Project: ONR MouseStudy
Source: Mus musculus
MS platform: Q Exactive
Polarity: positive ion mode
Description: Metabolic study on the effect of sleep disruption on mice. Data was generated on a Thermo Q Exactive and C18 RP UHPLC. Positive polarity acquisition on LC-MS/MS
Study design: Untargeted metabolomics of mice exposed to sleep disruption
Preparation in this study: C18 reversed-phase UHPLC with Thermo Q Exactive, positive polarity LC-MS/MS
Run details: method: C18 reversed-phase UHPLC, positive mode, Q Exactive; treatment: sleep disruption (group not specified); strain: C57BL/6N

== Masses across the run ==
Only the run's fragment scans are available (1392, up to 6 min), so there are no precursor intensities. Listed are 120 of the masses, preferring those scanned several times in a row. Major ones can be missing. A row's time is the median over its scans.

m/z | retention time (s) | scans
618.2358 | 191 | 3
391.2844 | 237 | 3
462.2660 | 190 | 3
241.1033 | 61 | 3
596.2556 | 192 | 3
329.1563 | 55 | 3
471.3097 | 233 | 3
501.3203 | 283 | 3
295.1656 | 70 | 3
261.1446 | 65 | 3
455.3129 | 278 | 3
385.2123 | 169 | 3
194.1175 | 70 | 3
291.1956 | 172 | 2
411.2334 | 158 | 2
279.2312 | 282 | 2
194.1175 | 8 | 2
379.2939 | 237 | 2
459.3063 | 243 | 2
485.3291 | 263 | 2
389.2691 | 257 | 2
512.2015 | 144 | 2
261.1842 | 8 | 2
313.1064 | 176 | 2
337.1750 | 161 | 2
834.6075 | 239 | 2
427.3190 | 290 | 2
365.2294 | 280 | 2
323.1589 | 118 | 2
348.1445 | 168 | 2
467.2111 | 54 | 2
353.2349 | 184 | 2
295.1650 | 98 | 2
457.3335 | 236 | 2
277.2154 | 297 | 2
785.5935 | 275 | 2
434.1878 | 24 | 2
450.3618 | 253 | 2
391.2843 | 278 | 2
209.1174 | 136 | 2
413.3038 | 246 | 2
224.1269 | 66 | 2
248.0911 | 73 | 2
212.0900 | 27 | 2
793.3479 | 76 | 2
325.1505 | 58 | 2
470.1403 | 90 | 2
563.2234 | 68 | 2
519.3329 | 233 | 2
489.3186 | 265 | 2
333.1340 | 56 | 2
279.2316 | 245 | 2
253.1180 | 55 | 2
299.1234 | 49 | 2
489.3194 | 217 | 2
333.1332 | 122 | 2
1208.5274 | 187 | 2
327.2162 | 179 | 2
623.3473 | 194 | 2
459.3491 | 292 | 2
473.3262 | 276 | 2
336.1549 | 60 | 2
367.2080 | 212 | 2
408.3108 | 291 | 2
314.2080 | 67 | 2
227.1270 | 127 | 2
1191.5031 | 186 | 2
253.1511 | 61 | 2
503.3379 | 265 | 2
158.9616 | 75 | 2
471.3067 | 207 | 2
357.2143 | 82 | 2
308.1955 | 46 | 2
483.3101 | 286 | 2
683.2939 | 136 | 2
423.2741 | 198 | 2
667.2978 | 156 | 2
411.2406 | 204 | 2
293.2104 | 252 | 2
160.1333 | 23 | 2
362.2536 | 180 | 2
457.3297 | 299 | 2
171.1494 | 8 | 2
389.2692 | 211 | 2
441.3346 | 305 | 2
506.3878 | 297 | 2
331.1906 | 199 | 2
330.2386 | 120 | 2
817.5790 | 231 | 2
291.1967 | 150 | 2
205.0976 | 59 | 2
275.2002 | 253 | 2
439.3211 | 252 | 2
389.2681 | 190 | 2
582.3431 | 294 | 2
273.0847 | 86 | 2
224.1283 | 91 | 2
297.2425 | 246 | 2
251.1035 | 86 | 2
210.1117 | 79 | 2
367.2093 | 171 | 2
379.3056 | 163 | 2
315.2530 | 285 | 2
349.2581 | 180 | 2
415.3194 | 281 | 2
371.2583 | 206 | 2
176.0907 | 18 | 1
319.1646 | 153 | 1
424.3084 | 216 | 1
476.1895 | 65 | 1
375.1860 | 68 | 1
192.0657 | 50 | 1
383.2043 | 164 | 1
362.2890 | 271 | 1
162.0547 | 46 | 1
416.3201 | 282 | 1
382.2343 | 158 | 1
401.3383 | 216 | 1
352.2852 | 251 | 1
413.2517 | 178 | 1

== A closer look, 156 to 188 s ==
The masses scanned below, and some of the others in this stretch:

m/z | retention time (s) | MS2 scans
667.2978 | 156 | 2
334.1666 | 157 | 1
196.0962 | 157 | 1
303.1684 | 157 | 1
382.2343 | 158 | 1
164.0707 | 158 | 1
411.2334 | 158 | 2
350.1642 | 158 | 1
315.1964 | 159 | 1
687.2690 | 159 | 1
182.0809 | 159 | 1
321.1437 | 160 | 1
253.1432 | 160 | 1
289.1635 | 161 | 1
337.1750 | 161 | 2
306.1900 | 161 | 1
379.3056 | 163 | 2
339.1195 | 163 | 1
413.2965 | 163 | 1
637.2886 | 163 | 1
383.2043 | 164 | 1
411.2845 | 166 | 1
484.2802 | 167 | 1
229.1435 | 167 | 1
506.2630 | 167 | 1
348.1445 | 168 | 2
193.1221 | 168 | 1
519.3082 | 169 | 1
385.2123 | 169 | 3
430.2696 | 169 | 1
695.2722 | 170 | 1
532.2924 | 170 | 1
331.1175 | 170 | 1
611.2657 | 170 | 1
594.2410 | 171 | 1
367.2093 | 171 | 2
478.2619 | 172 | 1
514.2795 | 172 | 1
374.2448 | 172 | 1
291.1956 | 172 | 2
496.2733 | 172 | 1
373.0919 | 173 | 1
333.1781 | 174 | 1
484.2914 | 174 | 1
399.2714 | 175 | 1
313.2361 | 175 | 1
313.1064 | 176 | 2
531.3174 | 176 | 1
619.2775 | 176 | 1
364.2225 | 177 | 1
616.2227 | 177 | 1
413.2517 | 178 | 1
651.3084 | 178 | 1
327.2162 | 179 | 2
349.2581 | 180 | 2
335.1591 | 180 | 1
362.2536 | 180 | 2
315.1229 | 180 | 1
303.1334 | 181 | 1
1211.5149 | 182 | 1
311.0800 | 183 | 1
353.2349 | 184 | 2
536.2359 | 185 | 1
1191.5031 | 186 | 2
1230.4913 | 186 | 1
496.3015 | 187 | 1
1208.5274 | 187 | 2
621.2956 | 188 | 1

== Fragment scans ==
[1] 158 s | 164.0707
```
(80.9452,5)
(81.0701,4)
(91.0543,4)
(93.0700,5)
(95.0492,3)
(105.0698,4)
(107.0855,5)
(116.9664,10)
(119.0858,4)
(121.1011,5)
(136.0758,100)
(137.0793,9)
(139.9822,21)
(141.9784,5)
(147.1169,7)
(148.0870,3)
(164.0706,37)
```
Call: The ion is C9H10NO2+.
Assigned peaks: 93.0700 = C7H9+ (C2HNO2 lost); 136.0758 = C8H10NO+ (CO lost); 164.0706 = precursor
Chance of each structure for C9H11NO3 [M+H-H2O]+: Tyrosine, NC(Cc1ccc(O)cc1)C(=O)O, p=0.15; none of these, p=0.85

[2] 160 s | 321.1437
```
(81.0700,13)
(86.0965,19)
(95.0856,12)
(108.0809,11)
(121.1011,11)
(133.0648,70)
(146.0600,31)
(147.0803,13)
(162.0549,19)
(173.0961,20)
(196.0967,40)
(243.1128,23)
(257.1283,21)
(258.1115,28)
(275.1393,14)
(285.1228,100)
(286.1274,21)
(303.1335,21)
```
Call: Tentative composition C16H21N2O5+.
Assigned peaks: 81.0700 = C6H9+; 86.0965 = C5H12N+; 95.0856 = C7H11+; 108.0809 = C7H10N+; 133.0648 = C9H9O+; 146.0600 = C9H8NO+; 147.0803 = C10H11O+; 162.0549 = C9H8NO2+; 173.0961 = C12H13O+; 196.0967 = C10H14NO3+; 243.1128 = C14H15N2O2+ (C2H6O3 lost); 257.1283 = C15H17N2O2+ (CH2O2 + H2O lost); 258.1115 = C15H16NO3+ (CH5NO2 lost); 275.1393 = C15H19N2O3+ (CH2O2 lost); 285.1228 = C16H17N2O3+ (2 H2O lost); 303.1335 = C16H19N2O4+ (H2O lost)

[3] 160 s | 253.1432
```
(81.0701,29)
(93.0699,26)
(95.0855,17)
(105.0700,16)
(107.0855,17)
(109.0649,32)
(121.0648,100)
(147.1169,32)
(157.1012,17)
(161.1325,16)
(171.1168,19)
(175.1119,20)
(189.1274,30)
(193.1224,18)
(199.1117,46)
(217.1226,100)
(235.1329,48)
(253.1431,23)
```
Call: The ion is C14H21O4+.
Assigned peaks: 81.0701 = C6H9+; 93.0699 = C7H9+; 95.0855 = C7H11+; 105.0700 = C8H9+; 107.0855 = C8H11+; 109.0649 = C7H9O+; 121.0648 = C8H9O+; 157.1012 = C12H13+; 161.1325 = C12H17+ (C2H4O4 lost); 171.1168 = C13H15+; 175.1119 = C12H15O+ (C2H6O3 lost); 189.1274 = C13H17O+ (CH2O2 + H2O lost); 193.1224 = C12H17O2+ (C2H4O2 lost); 199.1117 = C14H15O+ (3 H2O lost); 217.1226 = C14H17O2+ (2 H2O lost); 235.1329 = C14H19O3+ (H2O lost); 253.1431 = precursor

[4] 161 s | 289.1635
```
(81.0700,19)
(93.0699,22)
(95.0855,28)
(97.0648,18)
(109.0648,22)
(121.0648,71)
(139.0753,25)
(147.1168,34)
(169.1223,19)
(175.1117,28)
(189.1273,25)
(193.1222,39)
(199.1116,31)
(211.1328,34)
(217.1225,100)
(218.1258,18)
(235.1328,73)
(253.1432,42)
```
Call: Ion C14H25O6+, likely [M+H]+ of C14H24O6; structure open.
Assigned peaks: 81.0700 = C6H9+; 93.0699 = C7H9+; 95.0855 = C7H11+; 97.0648 = C6H9O+; 109.0648 = C7H9O+; 121.0648 = C8H9O+; 139.0753 = C8H11O2+; 169.1223 = C10H17O2+; 175.1117 = C12H15O+; 189.1273 = C13H17O+; 193.1222 = C12H17O2+; 199.1116 = C14H15O+; 211.1328 = C12H19O3+ (C2H6O3 lost); 217.1225 = C14H17O2+; 235.1328 = C14H19O3+ (3 H2O lost); 253.1432 = C14H21O4+ (2 H2O lost)
Chance of each structure for C14H24O6 [M+H]+: 3,10-dihydroxy-4,9-dimethyldodec-6-enedioic acid, CC(CC=CCC(C)C(O)CC(=O)O)C(O)CC(=O)O, p=0.30; none of these, p=0.70

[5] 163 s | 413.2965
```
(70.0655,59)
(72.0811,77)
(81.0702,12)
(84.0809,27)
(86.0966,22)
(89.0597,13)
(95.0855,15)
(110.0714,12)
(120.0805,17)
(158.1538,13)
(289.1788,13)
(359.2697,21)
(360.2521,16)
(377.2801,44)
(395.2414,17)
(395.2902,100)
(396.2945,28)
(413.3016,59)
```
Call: Fragments with one fitting formula: 120.0805 C8H10N+, 95.0855 C7H11+, 89.0597 C4H9O2+, 86.0966 C5H12N+, 84.0809 C5H10N+, 81.0702 C6H9+, 72.0811 C4H10N+, 70.0655 C4H8N+.

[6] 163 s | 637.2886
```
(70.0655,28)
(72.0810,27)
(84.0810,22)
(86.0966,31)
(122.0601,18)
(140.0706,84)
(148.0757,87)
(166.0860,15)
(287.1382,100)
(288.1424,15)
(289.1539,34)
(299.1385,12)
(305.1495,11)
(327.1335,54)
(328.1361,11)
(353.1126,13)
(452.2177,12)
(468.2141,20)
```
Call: Ion C33H41N4O9+, likely [M+H]+ of C33H40N4O9; structure open.
Assigned peaks: 70.0655 = C4H8N+; 72.0810 = C4H10N+; 84.0810 = C5H10N+; 86.0966 = C5H12N+; 122.0601 = C7H8NO+; 140.0706 = C7H10NO2+; 148.0757 = C9H10NO+; 166.0860 = C9H12NO2+; 287.1382 = C16H19N2O3+; 289.1539 = C16H21N2O3+; 299.1385 = C17H19N2O3+; 305.1495 = C16H21N2O4+; 327.1335 = C18H19N2O4+; 353.1126 = C19H17N2O5+; 452.2177 = C25H30N3O5+

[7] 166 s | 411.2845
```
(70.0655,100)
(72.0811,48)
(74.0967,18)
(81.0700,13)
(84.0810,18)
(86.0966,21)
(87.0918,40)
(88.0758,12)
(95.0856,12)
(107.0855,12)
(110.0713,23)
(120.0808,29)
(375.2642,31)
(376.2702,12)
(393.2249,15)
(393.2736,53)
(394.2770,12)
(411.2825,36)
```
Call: Ion C22H39N2O5+, likely [M+H]+ of C22H38N2O5; structure open.
Assigned peaks: 70.0655 = C4H8N+; 72.0811 = C4H10N+; 74.0967 = C4H12N+; 81.0700 = C6H9+; 84.0810 = C5H10N+; 86.0966 = C5H12N+; 87.0918 = C4H11N2+; 88.0758 = C4H10NO+; 95.0856 = C7H11+; 107.0855 = C8H11+; 120.0808 = C8H10N+; 375.2642 = C22H35N2O3+ (2 H2O lost); 393.2736 = C22H37N2O4+ (H2O lost); 411.2825 = precursor

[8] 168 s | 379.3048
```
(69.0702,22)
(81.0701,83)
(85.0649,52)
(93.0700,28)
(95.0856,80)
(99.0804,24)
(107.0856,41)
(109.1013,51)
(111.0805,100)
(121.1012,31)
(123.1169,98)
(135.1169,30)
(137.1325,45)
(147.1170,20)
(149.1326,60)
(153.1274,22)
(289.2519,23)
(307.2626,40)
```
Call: Ion C20H43O6+, likely [M+H]+ of C20H42O6; structure open.
Assigned peaks: 69.0702 = C5H9+; 81.0701 = C6H9+; 85.0649 = C5H9O+; 93.0700 = C7H9+; 95.0856 = C7H11+; 99.0804 = C6H11O+; 107.0856 = C8H11+; 109.1013 = C8H13+; 111.0805 = C7H11O+; 123.1169 = C9H15+; 135.1169 = C10H15+; 137.1325 = C10H17+; 149.1326 = C11H17+; 153.1274 = C10H17O+; 289.2519 = C20H33O+; 307.2626 = C20H35O2+

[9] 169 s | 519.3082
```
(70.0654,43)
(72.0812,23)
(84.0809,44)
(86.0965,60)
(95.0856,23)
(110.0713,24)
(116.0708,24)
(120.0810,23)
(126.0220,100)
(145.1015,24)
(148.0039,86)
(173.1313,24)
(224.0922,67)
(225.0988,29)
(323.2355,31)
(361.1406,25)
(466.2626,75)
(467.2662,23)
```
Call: Ion C25H47N2O7S+, likely [M+NH4]+ of C25H43NO7S; structure open. This scan alone may not settle the call.
Assigned peaks: 70.0654 = C4H8N+; 72.0812 = C4H10N+; 84.0809 = C5H10N+; 86.0965 = C5H12N+; 95.0856 = C7H11+; 116.0708 = C5H10NO2+; 120.0810 = C8H10N+; 126.0220 = C2H8NO3S+; 173.1313 = C13H17+; 224.0922 = C11H14NO4+; 225.0988 = C11H15NO4+•; 361.1406 = C15H25N2O6S+; 466.2626 = C25H40NO5S+ (2 H2O + NH3 lost)
Chance of each structure for C25H43NO7S [M+NH4]+: CC(CC(=O)NCCS(=O)(=O)O)C1CCC2C3C(O)C(O)C4CC(O)CCC4(C)C3CCC12C (in silico), p=0.13; CC(CC(=O)NCCS(=O)(=O)O)C1CCC2C3C(O)CC4CC(O)CCC4(C)C3CC(O)C12C, p=0.11; none of these, p=0.76

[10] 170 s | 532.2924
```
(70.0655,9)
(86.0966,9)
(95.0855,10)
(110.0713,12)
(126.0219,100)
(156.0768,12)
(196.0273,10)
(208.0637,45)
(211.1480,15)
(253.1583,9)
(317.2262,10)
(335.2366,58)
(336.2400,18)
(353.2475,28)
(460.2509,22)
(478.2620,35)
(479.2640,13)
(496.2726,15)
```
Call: The ion is C26H46NO8S+.
Assigned peaks: 70.0655 = C4H8N+; 86.0966 = C5H12N+; 95.0855 = C7H11+; 126.0219 = C2H8NO3S+; 196.0273 = C5H10NO5S+; 208.0637 = C7H14NO4S+; 211.1480 = C16H19+; 253.1583 = C18H21O+; 317.2262 = C24H29+; 335.2366 = C24H31O+; 353.2475 = C24H33O2+; 460.2509 = C26H38NO4S+; 478.2620 = C26H40NO5S+ (3 H2O lost); 496.2726 = C26H42NO6S+ (2 H2O lost)

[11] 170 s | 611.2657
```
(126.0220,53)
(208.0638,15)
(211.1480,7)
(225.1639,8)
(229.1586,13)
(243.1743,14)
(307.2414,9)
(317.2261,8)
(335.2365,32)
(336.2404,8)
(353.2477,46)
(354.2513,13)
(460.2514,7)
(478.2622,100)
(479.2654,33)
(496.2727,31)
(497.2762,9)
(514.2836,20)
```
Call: Ion C26H47N2O10S2+, likely [M+NH4]+ of C26H43NO10S2; structure open.
Assigned peaks: 126.0220 = C2H8NO3S+; 208.0638 = C7H14NO4S+; 211.1480 = C16H19+; 225.1639 = C17H21+; 229.1586 = C16H21O+; 243.1743 = C17H23O+; 460.2514 = C22H38NO9+; 496.2727 = C23H46NO6S2+; 514.2836 = C26H44NO7S+ (H3NO3S lost)
Chance of each structure for C26H43NO10S2 [M+NH4]+: Taurocholenate sulfate, CC(C=CC(=O)NCCS(=O)(=O)O)C1CCC2C3C(O)CC4CC(OS(=O)(=O)O)CCC4(C)C3CC(O)C12C, p=0.10; CC(CCC(=O)NCCS(=O)(=O)O)C1CCC2C3C(OS(=O)(=O)O)CC4CC(=O)CCC4(C)C3CC(O)C12C (in silico), p=0.07; CC(CCC(=O)NCCS(=O)(=O)O)C1CCC2C3C(O)CC4CC(=O)CCC4(C)C3CC(OS(=O)(=O)O)C12C (in silico), p=0.04; none of these, p=0.79

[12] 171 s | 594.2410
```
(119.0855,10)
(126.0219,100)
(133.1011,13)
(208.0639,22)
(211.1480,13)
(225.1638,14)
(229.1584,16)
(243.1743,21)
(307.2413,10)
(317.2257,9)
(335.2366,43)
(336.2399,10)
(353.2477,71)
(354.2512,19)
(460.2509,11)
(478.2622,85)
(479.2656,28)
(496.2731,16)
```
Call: Comes out with scan 11, and the two masses fit one molecule, C26H43NO10S2, as [M+NH4]+ there and [M+H]+ here. That would make the ion C26H44NO10S2+.
Assigned peaks: 119.0855 = C9H11+; 126.0219 = C2H8NO3S+; 208.0639 = C7H14NO4S+; 211.1480 = C16H19+; 225.1638 = C17H21+; 229.1584 = C16H21O+; 243.1743 = C17H23O+; 307.2413 = C23H31+; 317.2257 = C24H29+; 335.2366 = C24H31O+; 353.2477 = C24H33O2+; 460.2509 = C22H38NO9+; 496.2731 = C26H42NO6S+ (H2O4S lost)
Chance of each structure for C26H43NO10S2 [M+H]+: CC(CCC(=O)NCCS(=O)(=O)O)C1CCC2C3C(OS(=O)(=O)O)CC4CC(=O)CCC4(C)C3CC(O)C12C (in silico), p=0.08; CC(CCC(=O)NCCS(=O)(=O)O)C1CCC2C3C(O)C=C4CC(OS(=O)(=O)O)CCC4(C)C3CC(O)C12C, p=0.07; CC(CCC(=O)NCCS(=O)(=O)O)C1CCC2C3C(O)CC4CC(=O)CCC4(C)C3CC(OS(=O)(=O)O)C12C (in silico), p=0.06; none of these, p=0.79

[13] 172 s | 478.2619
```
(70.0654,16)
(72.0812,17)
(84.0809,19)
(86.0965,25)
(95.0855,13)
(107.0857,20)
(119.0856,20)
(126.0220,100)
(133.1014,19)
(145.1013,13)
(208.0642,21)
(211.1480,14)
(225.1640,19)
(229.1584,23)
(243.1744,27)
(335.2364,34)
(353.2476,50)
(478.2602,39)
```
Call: The ion is C26H40NO5S+. Likely class: Steroids and steroid derivatives. Possibly formed in the source.
Assigned peaks: 70.0654 = C4H8N+; 72.0812 = C4H10N+; 84.0809 = C5H10N+; 86.0965 = C5H12N+; 95.0855 = C7H11+; 107.0857 = C8H11+; 119.0856 = C9H11+; 126.0220 = C2H8NO3S+; 208.0642 = C7H14NO4S+; 211.1480 = C16H19+; 225.1640 = C17H21+; 229.1584 = C16H21O+; 243.1744 = C17H23O+; 335.2364 = C24H31O+; 353.2476 = C24H33O2+; 478.2602 = precursor

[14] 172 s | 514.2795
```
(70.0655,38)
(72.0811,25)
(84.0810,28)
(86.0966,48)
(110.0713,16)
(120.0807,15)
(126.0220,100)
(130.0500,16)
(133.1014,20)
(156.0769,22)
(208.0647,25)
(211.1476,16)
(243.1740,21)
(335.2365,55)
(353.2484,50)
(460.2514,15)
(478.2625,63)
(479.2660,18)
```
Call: Ion C26H44NO7S+, likely [M+H]+ of C26H43NO7S; structure open. Likely class: Steroids and steroid derivatives.
Assigned peaks: 70.0655 = C4H8N+; 72.0811 = C4H10N+; 84.0810 = C5H10N+; 86.0966 = C5H12N+; 120.0807 = C8H10N+; 126.0220 = C2H8NO3S+; 130.0500 = C5H8NO3+; 208.0647 = C7H14NO4S+; 211.1476 = C16H19+; 243.1740 = C17H23O+; 335.2365 = C24H31O+; 460.2514 = C26H38NO4S+ (3 H2O lost); 478.2625 = C26H40NO5S+ (2 H2O lost)
Chance of each structure for C26H43NO7S [M+H]+: CC(CCC(=O)NCCS(=O)(=O)O)C1CCC2C3C(=O)C(O)C4CC(O)CCC4(C)C3CCC12C (in silico), p=0.06; 7-oxo-taurodeoxycholate, CC(CCC(=O)NCCS(=O)(=O)O)C1CCC2C3C(=O)CC4CC(O)CCC4(C)C3CC(O)C12C, p=0.06; none of these, p=0.88

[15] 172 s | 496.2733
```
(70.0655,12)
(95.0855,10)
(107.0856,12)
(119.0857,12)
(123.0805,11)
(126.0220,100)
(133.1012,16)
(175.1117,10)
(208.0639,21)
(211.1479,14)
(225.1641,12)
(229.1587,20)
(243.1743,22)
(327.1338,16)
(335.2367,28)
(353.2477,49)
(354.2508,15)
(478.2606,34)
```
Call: The ion is C26H42NO6S+.
Assigned peaks: 70.0655 = C4H8N+; 95.0855 = C7H11+; 107.0856 = C8H11+; 119.0857 = C9H11+; 123.0805 = C8H11O+; 126.0220 = C2H8NO3S+; 175.1117 = C12H15O+; 208.0639 = C7H14NO4S+; 211.1479 = C16H19+; 225.1641 = C17H21+; 229.1587 = C16H21O+; 243.1743 = C17H23O+; 335.2367 = C24H31O+; 353.2477 = C24H33O2+; 478.2606 = C26H40NO5S+ (H2O lost)

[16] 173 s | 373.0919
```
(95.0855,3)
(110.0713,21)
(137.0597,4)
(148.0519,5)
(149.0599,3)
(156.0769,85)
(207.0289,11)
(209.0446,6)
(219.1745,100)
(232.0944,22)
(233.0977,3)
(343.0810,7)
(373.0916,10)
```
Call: The ion is C19H17O8+. This scan alone may not settle the call. Some main peaks are unassigned, so the spectrum may be mixed.

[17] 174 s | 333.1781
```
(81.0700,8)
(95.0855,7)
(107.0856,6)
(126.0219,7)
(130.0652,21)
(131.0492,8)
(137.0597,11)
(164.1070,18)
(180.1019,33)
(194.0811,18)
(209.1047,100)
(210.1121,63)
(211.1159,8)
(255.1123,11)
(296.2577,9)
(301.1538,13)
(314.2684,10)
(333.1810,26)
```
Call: Mass differences fit CH4O to 301.1538. Fragments with one fitting formula: 130.0652 C9H8N+, 107.0856 C8H11+, 95.0855 C7H11+, 81.0700 C6H9+.

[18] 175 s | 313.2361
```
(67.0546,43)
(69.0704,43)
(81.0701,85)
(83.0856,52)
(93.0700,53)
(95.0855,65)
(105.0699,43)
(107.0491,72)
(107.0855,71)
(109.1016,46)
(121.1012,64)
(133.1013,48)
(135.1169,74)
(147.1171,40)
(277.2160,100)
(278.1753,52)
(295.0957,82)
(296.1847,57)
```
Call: Mass differences fit 2 H2O to 277.2160. Fragments with one fitting formula: 135.1169 C10H15+, 109.1016 C8H13+, 107.0855 C8H11+, 105.0699 C8H9+, 95.0855 C7H11+, 93.0700 C7H9+, 83.0856 C6H11+, 81.0701 C6H9+, 69.0704 C5H9+, 67.0546 C5H7+.

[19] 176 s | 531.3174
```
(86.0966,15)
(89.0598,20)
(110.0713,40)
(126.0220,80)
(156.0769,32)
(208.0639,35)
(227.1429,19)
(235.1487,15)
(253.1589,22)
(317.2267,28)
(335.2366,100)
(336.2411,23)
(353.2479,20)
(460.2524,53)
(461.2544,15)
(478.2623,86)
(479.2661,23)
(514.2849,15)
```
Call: Fragments with one fitting formula: 89.0598 C4H9O2+, 86.0966 C5H12N+.

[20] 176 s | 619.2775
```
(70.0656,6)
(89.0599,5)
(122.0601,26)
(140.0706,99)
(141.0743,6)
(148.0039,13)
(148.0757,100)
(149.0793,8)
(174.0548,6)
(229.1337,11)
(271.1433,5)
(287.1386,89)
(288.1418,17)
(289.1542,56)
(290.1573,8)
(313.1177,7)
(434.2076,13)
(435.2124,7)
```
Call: Ion C33H39N4O8+, likely [M+H]+ of C33H38N4O8; structure open. Likely class: Tetrapyrroles and derivatives.
Assigned peaks: 70.0656 = C4H8N+; 122.0601 = C7H8NO+; 140.0706 = C7H10NO2+; 148.0757 = C9H10NO+; 174.0548 = C10H8NO2+; 229.1337 = C14H17N2O+; 271.1433 = C16H19N2O2+; 287.1386 = C16H19N2O3+; 289.1542 = C16H21N2O3+; 313.1177 = C17H17N2O4+; 434.2076 = C25H28N3O4+; 435.2124 = C22H31N2O7+
Chance of each structure for C33H38N4O8 [M+H]+: C=CC1=C(C)C(Cc2[nH]c(C3c4[nH]c(CC5NC(=O)C(C)=C5CCO)c(C)c4C(=O)C3C(=O)O)c(CCC(=O)O)c2C)NC1=O (in silico), p=0.19; none of these, p=0.81

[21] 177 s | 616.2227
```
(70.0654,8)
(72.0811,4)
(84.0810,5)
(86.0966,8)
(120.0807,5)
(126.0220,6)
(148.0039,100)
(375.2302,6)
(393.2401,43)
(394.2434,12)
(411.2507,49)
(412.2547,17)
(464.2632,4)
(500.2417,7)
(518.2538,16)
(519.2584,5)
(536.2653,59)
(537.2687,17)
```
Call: Ion C26H43NNaO10S2+, likely [M+Na]+ of C26H43NO10S2; structure open.
Assigned peaks: 70.0654 = C4H8N+; 72.0811 = C4H10N+; 84.0810 = C5H10N+; 86.0966 = C5H12N+; 120.0807 = C8H10N+; 126.0220 = C2H8NO3S+; 411.2507 = C24H36NaO4+; 518.2538 = C26H41NNaO6S+ (H2O4S lost); 536.2653 = C26H43NNaO7S+ (SO3 lost)
Chance of each structure for C26H43NO10S2 [M+Na]+: CC(CCC(=O)NCCS(=O)(=O)O)C1CCC2C3C(=O)CC4CC(OS(=O)(=O)O)CCC4(C)C3CC(O)C12C (in silico), p=0.07; CC(CCC(=O)NCCS(=O)(=O)O)C1CCC2C3C(OS(=O)(=O)O)CC4CC(=O)CCC4(C)C3CC(O)C12C (in silico), p=0.04; none of these, p=0.89

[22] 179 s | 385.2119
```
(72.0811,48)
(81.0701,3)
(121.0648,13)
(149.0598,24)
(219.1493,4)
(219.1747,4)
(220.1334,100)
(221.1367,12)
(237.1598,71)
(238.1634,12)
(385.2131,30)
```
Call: The ion is C22H29N2O4+.
Assigned peaks: 72.0811 = C4H10N+; 121.0648 = C8H9O+; 149.0598 = C9H9O2+; 219.1493 = C13H19N2O+; 219.1747 = C15H23O+; 220.1334 = C13H18NO2+; 237.1598 = C13H21N2O2+; 385.2131 = precursor

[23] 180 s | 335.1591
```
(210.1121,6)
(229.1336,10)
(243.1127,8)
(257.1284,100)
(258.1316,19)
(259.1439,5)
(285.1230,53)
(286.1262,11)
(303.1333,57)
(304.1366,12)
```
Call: Ion C17H23N2O5+, likely [M+H]+ of C17H22N2O5; structure open.
Assigned peaks: 210.1121 = C11H16NO3+; 229.1336 = C14H17N2O+; 243.1127 = C14H15N2O2+ (C3H8O3 lost); 257.1284 = C15H17N2O2+ (C2H6O3 lost); 259.1439 = C15H19N2O2+ (C2H4O3 lost); 285.1230 = C16H17N2O3+; 303.1333 = C16H19N2O4+ (CH4O lost)

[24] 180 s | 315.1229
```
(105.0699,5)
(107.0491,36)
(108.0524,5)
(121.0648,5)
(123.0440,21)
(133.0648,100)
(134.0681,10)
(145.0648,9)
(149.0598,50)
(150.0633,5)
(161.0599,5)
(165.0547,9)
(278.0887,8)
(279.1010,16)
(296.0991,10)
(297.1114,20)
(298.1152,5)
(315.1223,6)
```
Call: The ion is C18H19O5+. Likely class: Furanoid lignans.
Assigned peaks: 105.0699 = C8H9+; 107.0491 = C7H7O+; 121.0648 = C8H9O+; 123.0440 = C7H7O2+; 133.0648 = C9H9O+; 145.0648 = C10H9O+; 149.0598 = C9H9O2+; 161.0599 = C10H9O2+; 165.0547 = C9H9O3+; 279.1010 = C18H15O3+ (2 H2O lost); 297.1114 = C18H17O4+ (H2O lost); 315.1223 = precursor

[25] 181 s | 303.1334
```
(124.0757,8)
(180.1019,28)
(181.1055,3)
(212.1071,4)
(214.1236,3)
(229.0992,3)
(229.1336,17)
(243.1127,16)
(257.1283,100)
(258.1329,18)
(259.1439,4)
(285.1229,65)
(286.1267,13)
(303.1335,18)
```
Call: The ion is C16H19N2O4+.
Assigned peaks: 124.0757 = C7H10NO+; 180.1019 = C10H14NO2+; 212.1071 = C14H14NO+ (C2H5NO3 lost); 229.1336 = C14H17N2O+ (C2H2O3 lost); 243.1127 = C14H15N2O2+ (C2H4O2 lost); 257.1283 = C15H17N2O2+ (CH2O2 lost); 285.1229 = C16H17N2O3+ (H2O lost); 303.1335 = precursor

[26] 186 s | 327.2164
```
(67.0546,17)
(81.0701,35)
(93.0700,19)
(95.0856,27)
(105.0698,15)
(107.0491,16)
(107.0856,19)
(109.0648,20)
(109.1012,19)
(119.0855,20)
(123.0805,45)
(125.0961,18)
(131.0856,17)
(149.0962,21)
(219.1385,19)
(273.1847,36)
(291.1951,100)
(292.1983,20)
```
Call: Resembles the [M+H-H2O]+ spectrum of FA 18:2;O3 (m/z 311.2217); the precursor differs by +O. 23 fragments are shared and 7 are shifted. Ion formula C18H31O5+. The scaffold is a hypothesis.
Assigned peaks: 67.0546 = C5H7+; 81.0701 = C6H9+; 93.0700 = C7H9+; 95.0856 = C7H11+; 105.0698 = C8H9+; 107.0491 = C7H7O+; 107.0856 = C8H11+; 109.0648 = C7H9O+; 109.1012 = C8H13+; 119.0855 = C9H11+; 123.0805 = C8H11O+; 125.0961 = C8H13O+; 131.0856 = C10H11+; 149.0962 = C10H13O+; 273.1847 = C18H25O2+ (3 H2O lost); 291.1951 = C18H27O3+ (2 H2O lost)

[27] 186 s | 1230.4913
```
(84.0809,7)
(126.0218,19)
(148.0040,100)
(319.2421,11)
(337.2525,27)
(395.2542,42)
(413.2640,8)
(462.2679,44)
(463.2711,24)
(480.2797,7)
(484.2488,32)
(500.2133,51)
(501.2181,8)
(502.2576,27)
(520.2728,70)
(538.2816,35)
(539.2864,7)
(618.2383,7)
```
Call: Fragments with one fitting formula: 84.0809 C5H10N+.

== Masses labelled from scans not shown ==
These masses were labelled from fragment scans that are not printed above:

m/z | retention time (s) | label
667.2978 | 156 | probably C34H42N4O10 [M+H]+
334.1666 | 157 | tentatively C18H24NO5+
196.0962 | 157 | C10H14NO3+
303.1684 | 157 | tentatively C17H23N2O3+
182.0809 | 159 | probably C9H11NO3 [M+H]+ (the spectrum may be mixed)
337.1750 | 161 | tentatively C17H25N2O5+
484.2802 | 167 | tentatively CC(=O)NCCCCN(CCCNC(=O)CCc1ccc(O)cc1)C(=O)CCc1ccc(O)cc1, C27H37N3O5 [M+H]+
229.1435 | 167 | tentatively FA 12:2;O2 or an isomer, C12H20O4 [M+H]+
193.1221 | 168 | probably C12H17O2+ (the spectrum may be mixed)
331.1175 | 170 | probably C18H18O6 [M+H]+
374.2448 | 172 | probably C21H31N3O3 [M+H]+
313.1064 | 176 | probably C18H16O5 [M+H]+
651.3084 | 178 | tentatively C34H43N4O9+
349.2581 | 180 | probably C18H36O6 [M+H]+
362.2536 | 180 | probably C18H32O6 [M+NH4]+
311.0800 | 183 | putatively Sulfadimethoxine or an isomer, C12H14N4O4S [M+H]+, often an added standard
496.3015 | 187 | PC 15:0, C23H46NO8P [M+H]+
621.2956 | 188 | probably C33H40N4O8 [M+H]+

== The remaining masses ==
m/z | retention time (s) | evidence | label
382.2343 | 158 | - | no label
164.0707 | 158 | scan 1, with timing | probably [M+H-H2O]+ of the molecule that gives 182.0809 (C9H11NO3)
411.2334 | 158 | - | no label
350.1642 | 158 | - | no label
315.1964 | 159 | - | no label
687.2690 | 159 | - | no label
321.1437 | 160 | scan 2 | tentatively C16H21N2O5+
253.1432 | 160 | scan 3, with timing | probably [M+H-2H2O]+ of the molecule that gives 289.1635 (C14H24O6)
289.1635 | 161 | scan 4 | probably C14H24O6 [M+H]+
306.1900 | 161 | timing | probably [M+NH4]+ of the molecule that gives 289.1635 (C14H24O6)
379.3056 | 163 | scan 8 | probably C20H42O6 [M+H]+
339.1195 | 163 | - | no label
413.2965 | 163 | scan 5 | no label
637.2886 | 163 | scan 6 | probably C33H40N4O9 [M+H]+
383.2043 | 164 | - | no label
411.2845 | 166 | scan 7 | probably C22H38N2O5 [M+H]+
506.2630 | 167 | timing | probably [M+Na]+ of the molecule that gives 484.2802 (C27H37N3O5)
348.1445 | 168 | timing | probably [M+NH4]+ of the molecule that gives 331.1175 (C18H18O6)
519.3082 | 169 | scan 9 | probably C25H43NO7S [M+NH4]+
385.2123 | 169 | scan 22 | C22H29N2O4+
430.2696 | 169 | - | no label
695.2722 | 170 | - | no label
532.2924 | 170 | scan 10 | C26H46NO8S+
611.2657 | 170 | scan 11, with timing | probably [M+NH4]+ of the molecule that gives 594.2410 (C26H43NO10S2)
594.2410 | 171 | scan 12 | probably C26H43NO10S2 [M+H]+
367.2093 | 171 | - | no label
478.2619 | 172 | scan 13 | C26H40NO5S+
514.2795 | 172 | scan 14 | probably C26H43NO7S [M+H]+
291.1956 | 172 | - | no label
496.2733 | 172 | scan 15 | C26H42NO6S+
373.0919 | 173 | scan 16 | probably C19H17O8+ (the spectrum may be mixed)
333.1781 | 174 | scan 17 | no label
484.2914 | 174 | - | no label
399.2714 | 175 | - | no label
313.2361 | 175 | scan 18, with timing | probably [M+H-2H2O]+ of the molecule that gives 349.2581 (C18H36O6)
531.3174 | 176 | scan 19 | no label
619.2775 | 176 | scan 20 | probably C33H38N4O8 [M+H]+
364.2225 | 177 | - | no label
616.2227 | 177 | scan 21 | probably C26H43NO10S2 [M+Na]+
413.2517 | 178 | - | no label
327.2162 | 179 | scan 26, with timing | probably [M+H-H2O]+ of the molecule that gives 362.2536 (C18H32O6)
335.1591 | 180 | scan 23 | probably C17H22N2O5 [M+H]+
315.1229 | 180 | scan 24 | C18H19O5+
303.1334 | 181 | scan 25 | C16H19N2O4+
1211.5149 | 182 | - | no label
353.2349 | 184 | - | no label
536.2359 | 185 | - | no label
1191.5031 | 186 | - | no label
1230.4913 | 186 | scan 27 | no label
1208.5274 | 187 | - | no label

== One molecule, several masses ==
- At 159 s, 2 masses probably come from one molecule, C9H11NO3: 182.0809 [M+H]+ and 164.0707 [M+H-H2O]+.
- At 161 s, 3 masses probably come from one molecule, C14H24O6: 289.1635 [M+H]+, 306.1900 [M+NH4]+ and 253.1432 [M+H-2H2O]+.
- At 167 s, 2 masses probably come from one molecule, tentatively CC(=O)NCCCCN(CCCNC(=O)CCc1ccc(O)cc1)C(=O)CCc1ccc(O)cc1 (C27H37N3O5): 484.2802 [M+H]+ and 506.2630 [M+Na]+.
- At 170 s, 2 masses probably come from one molecule, C18H18O6: 331.1175 [M+H]+ and 348.1445 [M+NH4]+.
- At 171 s, 2 masses probably come from one molecule, C26H43NO10S2: 594.2410 [M+H]+ and 611.2657 [M+NH4]+.
- At 180 s, 2 masses probably come from one molecule, C18H36O6: 349.2581 [M+H]+ and 313.2361 [M+H-2H2O]+.
- At 180 s, 2 masses probably come from one molecule, C18H32O6: 362.2536 [M+NH4]+ and 327.2162 [M+H-H2O]+.